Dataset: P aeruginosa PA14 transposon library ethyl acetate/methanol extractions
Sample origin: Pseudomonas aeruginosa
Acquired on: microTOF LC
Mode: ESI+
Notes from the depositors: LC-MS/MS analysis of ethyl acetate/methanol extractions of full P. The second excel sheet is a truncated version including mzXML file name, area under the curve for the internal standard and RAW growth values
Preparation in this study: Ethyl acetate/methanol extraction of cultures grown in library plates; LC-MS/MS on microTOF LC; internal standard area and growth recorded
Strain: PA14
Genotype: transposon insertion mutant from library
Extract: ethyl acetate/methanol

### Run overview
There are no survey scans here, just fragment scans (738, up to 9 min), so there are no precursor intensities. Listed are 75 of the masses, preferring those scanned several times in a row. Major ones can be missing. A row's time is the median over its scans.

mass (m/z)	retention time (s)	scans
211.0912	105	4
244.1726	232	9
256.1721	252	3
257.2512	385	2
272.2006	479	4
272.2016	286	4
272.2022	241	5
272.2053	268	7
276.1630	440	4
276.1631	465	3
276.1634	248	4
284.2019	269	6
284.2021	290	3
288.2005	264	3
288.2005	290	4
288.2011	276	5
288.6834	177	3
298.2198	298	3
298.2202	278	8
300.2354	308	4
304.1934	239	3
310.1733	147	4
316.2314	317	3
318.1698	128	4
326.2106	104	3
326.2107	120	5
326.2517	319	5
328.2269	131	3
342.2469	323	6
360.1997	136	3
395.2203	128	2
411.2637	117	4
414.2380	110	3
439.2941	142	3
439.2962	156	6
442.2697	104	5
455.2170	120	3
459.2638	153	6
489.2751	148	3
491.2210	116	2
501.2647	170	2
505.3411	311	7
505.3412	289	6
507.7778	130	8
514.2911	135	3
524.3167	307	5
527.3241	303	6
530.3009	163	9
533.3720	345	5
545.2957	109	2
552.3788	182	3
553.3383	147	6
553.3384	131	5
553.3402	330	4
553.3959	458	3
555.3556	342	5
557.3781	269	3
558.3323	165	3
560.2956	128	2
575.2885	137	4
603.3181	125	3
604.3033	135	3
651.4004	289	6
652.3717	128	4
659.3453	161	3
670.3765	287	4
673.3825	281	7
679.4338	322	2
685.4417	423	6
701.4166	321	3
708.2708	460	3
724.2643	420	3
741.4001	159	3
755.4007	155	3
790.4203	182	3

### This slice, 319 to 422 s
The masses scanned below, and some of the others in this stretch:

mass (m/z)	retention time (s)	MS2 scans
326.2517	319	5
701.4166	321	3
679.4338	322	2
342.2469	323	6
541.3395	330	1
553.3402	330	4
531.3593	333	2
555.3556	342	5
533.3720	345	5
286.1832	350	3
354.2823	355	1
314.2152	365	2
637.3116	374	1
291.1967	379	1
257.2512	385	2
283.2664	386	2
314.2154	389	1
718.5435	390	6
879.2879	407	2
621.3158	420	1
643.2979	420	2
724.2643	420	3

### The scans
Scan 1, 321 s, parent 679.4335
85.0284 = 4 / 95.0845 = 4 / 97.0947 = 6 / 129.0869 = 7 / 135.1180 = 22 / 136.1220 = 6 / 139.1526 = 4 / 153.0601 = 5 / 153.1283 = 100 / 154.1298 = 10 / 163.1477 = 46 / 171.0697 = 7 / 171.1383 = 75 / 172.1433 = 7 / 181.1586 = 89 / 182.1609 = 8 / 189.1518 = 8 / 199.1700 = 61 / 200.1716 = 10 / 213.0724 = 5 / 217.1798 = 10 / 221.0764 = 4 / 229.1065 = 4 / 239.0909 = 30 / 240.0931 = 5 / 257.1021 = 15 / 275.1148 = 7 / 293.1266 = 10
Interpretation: Tentatively CCCCCCCCCC(CC(=O)OC(CCCCCCC)CC(=O)O)OC1OC(C)C(O)C(O)C1OC1OC(C)C(O)C(O)C1O or a related isomer (C34H62O13, [M+H]+). (p = 0.52). Likely class: Fatty Acyls.
Possible structures for C34H62O13 [M+H]+ (probability): CCCCCCCCCC(CC(=O)OC(CCCCCCC)CC(=O)O)OC1OC(C)C(O)C(O)C1OC1OC(C)C(O)C(O)C1O (0.18) | CCCCCCCCCC(CC(=O)O)OC(=O)CC(CCCCCCC)OC1OC(C)C(O)C(O)C1OC1OC(C)C(O)C(O)C1O (0.14) | not listed (0.68)

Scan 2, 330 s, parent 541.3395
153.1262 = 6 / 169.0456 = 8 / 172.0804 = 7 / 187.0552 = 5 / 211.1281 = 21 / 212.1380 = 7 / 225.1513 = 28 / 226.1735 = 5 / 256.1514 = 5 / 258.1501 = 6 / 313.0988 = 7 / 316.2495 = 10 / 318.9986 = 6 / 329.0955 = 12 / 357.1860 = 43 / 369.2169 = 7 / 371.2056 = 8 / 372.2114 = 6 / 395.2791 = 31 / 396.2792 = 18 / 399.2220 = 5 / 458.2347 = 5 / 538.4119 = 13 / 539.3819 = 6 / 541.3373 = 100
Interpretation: Neutral losses: C6H10O4 to 395.2791. Likely formula C27H50O9 ([M+Na]+, ion C27H50NaO9+). (p = 0.91). Likely class: Fatty Acyls. A better scan would help confirm this.
Possible structures for C27H50O9 [M+Na]+ (probability): CCCCCCCCC(CC(=O)OC(CCCCCCC)CC(=O)O)OC1OC(C)C(O)C(O)C1O (0.06) | CCCCCCCCC(CC(=O)O)OC(=O)CC(CCCCCCC)OC1OC(C)C(O)C(O)C1O (in silico) (0.05) | not listed (0.89)

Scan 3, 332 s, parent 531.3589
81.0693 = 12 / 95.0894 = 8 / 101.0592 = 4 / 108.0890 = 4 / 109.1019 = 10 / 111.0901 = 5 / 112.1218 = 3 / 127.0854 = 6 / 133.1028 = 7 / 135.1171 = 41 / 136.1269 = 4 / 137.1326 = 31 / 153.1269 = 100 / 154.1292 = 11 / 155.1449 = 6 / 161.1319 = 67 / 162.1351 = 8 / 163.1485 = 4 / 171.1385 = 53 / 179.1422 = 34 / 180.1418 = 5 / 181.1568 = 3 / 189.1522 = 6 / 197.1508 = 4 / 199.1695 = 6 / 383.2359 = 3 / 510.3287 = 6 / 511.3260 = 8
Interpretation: Likely formula C28H50O9 ([M+H]+, ion C28H51O9+). (p = 0.92) Likely class: Fatty Acyls.

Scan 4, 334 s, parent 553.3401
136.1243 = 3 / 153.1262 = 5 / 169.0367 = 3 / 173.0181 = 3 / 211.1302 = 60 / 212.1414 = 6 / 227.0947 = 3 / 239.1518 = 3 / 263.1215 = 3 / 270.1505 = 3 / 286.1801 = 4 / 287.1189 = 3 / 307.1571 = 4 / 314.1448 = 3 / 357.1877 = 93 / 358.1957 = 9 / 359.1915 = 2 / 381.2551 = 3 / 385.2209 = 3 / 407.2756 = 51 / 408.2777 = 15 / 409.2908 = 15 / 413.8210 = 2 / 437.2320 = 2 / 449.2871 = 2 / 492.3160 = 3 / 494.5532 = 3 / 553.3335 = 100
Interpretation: Elutes with scan 3, and the two masses fit one molecule, C28H50O9, as [M+H]+ there and [M+Na]+ here. So this ion is probably C28H50NaO9+.
Possible structures for C28H50O9 [M+Na]+ (probability): CCCCCCC=CCC(CC(=O)OC(CCCCCCC)CC(=O)O)OC1OC(C)C(O)C(O)C1O (0.16) | CCCCCCCC=CC(CC(=O)O)OC(=O)CC(CCCCCCC)OC1OC(C)C(O)C(O)C1O (in silico) (0.05) | not listed (0.79)

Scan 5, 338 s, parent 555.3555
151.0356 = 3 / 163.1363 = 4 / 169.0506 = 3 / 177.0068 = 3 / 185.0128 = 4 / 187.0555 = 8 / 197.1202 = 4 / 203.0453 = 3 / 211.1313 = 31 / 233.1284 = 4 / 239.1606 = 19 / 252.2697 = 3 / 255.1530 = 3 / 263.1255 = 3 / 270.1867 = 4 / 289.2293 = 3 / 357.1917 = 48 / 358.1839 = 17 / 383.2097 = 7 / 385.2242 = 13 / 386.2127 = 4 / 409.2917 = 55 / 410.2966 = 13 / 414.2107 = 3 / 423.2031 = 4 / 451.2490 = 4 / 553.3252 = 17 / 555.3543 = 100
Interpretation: Neutral losses: C6H10O4 to 409.2917. Tentatively CCCCCCCCCC(CC(=O)O)OC(=O)CC(CCCCCCC)OC1OC(C)C(O)C(O)C1O or a related isomer (C28H52O9, [M+Na]+). (p = 0.51). Likely class: Fatty Acyls.
Possible structures for C28H52O9 [M+Na]+ (probability): CCCCCCCCCC(CC(=O)O)OC(=O)CC(CCCCCCC)OC1OC(C)C(O)C(O)C1O (0.41) | CCCCCCCCCC(CC(=O)OC(CCCCCCC)CC(=O)O)OC1OC(C)C(O)C(O)C1O (0.14) | not listed (0.45)

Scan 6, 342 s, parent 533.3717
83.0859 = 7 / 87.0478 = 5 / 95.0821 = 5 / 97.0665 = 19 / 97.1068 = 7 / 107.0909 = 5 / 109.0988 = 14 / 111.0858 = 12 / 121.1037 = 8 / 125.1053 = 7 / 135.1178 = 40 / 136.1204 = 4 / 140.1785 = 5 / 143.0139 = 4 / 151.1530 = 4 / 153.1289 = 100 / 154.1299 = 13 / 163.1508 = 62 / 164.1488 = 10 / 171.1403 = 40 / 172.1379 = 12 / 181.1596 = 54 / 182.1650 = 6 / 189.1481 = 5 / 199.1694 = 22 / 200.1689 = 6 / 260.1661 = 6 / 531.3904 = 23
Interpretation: Appears at about the same time as scan 5, and the two masses fit one molecule, C28H52O9, as [M+Na]+ there and [M+H]+ here. So this ion is probably C28H53O9+.
Possible structures for C28H52O9 [M+H]+ (probability): CCCCCCCCCC(CC(=O)O)OC(=O)CC(CCCCCCC)OC1OC(C)C(O)C(O)C1O (0.24) | CCCCCCCCCC(CC(=O)OC(CCCCCCC)CC(=O)O)OC1OC(C)C(O)C(O)C1O (0.23) | not listed (0.53)

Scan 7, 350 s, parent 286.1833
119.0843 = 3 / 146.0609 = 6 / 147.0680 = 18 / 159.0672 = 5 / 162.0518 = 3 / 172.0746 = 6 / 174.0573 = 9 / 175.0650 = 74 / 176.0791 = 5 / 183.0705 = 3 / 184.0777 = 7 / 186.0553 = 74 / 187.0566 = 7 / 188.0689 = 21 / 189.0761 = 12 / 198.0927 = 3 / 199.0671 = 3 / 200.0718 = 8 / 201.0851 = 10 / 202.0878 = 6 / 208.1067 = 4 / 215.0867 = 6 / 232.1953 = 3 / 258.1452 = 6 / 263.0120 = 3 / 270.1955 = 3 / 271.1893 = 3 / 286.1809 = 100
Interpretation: Probably not a sample metabolite as such: calcium adduct ion, CaC17H28N+. (p = 0.73)

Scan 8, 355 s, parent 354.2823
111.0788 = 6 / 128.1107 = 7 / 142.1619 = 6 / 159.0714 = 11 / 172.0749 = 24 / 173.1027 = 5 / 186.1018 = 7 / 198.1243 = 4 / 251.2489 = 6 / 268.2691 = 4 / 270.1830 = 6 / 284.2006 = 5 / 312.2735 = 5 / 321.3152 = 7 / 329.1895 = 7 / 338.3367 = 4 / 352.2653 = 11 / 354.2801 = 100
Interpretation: Ion formula probably C24H36NO+. A better scan would help confirm this.

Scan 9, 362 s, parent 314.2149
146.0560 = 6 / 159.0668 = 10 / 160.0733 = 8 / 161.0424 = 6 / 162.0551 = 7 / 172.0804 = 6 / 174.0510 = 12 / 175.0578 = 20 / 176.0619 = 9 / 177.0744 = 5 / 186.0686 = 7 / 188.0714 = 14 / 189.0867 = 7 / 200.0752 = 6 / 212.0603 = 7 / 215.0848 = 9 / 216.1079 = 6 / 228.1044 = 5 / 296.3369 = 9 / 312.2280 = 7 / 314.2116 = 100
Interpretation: Ion formula probably C20H28NO2+. A better scan would help confirm this.

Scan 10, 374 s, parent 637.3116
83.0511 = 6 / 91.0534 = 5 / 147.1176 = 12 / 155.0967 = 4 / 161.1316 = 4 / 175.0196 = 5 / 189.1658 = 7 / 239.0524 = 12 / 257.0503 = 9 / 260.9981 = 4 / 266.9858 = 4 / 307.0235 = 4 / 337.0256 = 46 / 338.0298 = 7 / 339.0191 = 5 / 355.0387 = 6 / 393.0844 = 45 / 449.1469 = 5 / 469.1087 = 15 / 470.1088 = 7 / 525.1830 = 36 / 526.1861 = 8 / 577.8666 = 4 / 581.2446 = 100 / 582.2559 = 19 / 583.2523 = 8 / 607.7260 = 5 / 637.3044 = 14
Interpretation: Neutral losses: C4H8 to 581.2446. Ion formula probably C33H51O8P2+. (p = 0.58).
Possible structures for C33H50O8P2 [M+H]+ (probability): CC(C)(C)c1ccc(OP2(=O)OCC3(CO2)COP(=O)(Oc2ccc(C(C)(C)C)cc2C(C)(C)C)OC3)c(C(C)(C)C)c1 (0.47) | not listed (0.53)

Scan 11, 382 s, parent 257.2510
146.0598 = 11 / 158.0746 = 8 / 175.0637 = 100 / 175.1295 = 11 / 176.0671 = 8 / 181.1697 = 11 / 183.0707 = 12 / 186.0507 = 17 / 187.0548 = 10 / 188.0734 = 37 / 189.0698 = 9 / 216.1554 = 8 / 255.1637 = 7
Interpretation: Ion formula probably C16H33O2+. A better scan would help confirm this. Some main peaks are unassigned, so the spectrum may be mixed.

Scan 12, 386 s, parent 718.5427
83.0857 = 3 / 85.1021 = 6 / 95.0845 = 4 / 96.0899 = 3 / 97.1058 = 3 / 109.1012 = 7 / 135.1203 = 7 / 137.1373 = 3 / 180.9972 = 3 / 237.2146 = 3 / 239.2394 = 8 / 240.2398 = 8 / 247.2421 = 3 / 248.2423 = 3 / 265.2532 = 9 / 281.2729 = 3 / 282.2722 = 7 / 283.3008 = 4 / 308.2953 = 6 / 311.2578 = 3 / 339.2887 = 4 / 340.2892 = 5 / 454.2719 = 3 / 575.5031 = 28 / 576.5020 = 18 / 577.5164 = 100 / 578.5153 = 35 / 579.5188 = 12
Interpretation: Neutral losses: C2H8NO4P to 577.5164. Probably PE 34:1, C39H76NO8P, as [M+H]+. (p = 0.73)

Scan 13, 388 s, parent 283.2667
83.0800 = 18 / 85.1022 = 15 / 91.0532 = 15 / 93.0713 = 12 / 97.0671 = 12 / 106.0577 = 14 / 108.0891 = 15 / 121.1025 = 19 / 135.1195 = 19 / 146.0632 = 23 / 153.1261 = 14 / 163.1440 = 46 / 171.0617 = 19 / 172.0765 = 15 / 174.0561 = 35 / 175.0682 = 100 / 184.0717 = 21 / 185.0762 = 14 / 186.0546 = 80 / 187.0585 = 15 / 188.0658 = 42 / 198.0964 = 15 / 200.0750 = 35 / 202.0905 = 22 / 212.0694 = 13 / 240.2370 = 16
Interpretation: Ion formula probably C18H35O2+. A better scan would help confirm this. Some main peaks are unassigned, so the spectrum may be mixed.

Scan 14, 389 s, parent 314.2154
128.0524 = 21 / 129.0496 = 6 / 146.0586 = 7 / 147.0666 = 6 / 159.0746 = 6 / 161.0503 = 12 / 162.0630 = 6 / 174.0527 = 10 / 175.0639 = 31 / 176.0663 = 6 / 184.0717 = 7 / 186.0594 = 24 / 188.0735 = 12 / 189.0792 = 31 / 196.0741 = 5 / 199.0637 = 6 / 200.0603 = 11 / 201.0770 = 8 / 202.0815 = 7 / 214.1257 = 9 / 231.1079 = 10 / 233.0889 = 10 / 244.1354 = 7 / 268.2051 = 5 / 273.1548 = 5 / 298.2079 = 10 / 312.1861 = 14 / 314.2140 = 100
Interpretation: Ion formula probably C20H28NO2+. A better scan would help confirm this.

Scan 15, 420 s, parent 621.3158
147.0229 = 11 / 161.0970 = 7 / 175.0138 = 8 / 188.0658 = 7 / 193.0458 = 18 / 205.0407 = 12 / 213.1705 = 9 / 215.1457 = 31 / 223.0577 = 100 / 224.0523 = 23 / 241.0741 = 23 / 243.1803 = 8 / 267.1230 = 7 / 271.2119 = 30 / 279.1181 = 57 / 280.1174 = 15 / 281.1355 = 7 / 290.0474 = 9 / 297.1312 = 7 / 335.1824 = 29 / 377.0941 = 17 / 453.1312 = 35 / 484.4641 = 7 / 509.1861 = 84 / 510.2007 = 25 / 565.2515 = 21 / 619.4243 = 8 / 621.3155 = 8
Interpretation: Neutral losses: C4H8 to 565.2515. Ion formula C33H51O7P2+; adduct and structure open. A better scan would help confirm this.

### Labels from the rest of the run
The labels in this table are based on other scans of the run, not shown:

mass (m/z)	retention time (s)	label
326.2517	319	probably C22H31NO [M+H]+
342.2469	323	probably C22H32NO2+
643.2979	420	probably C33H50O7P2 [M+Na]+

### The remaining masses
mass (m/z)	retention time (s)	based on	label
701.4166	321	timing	probably [M+Na]+ of the molecule that gives 679.4338 (C34H62O13)
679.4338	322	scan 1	tentatively CCCCCCCCCC(CC(=O)OC(CCCCCCC)CC(=O)O)OC1OC(C)C(O)C(O)C1OC1OC(C)C(O)C(O)C1O or an isomer, C34H62O13 [M+H]+
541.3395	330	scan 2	probably C27H50O9 [M+Na]+
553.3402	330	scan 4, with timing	probably [M+Na]+ of the molecule that gives 531.3593 (C28H50O9)
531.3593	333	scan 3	probably C28H50O9 [M+H]+
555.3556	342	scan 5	tentatively CCCCCCCCCC(CC(=O)O)OC(=O)CC(CCCCCCC)OC1OC(C)C(O)C(O)C1O or an isomer, C28H52O9 [M+Na]+
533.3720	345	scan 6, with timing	probably [M+H]+ of the molecule that gives 555.3556 (C28H52O9)
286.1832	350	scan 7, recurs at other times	probably a calcium adduct ion (perhaps background, or a peak's tail)
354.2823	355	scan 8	tentatively C24H36NO+
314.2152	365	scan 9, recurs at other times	tentatively C20H28NO2+ (perhaps background, or a peak's tail)
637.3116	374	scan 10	tentatively C33H51O8P2+
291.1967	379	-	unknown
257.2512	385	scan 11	tentatively C16H33O2+ (the spectrum may be mixed)
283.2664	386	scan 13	tentatively C18H35O2+ (the spectrum may be mixed)
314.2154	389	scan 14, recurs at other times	tentatively C20H28NO2+ (perhaps background, or a peak's tail)
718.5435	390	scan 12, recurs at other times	likely PE 34:1, C39H76NO8P [M+H]+ (perhaps background, or a peak's tail)
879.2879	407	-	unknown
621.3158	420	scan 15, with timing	probably [M+H]+ of the molecule that gives 643.2979 (C33H50O7P2)
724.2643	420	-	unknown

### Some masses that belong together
- At 322 s, 2 masses probably come from one molecule, tentatively CCCCCCCCCC(CC(=O)OC(CCCCCCC)CC(=O)O)OC1OC(C)C(O)C(O)C1OC1OC(C)C(O)C(O)C1O or an isomer (C34H62O13): 679.4338 [M+H]+ and 701.4166 [M+Na]+.
- At 333 s, 2 masses probably come from one molecule, C28H50O9: 531.3593 [M+H]+ and 553.3402 [M+Na]+.
- At 342 s, 2 masses probably come from one molecule, tentatively CCCCCCCCCC(CC(=O)O)OC(=O)CC(CCCCCCC)OC1OC(C)C(O)C(O)C1O or an isomer (C28H52O9): 555.3556 [M+Na]+ and 533.3720 [M+H]+.
- At 420 s, 2 masses probably come from one molecule, C33H50O7P2: 643.2979 [M+Na]+ and 621.3158 [M+H]+.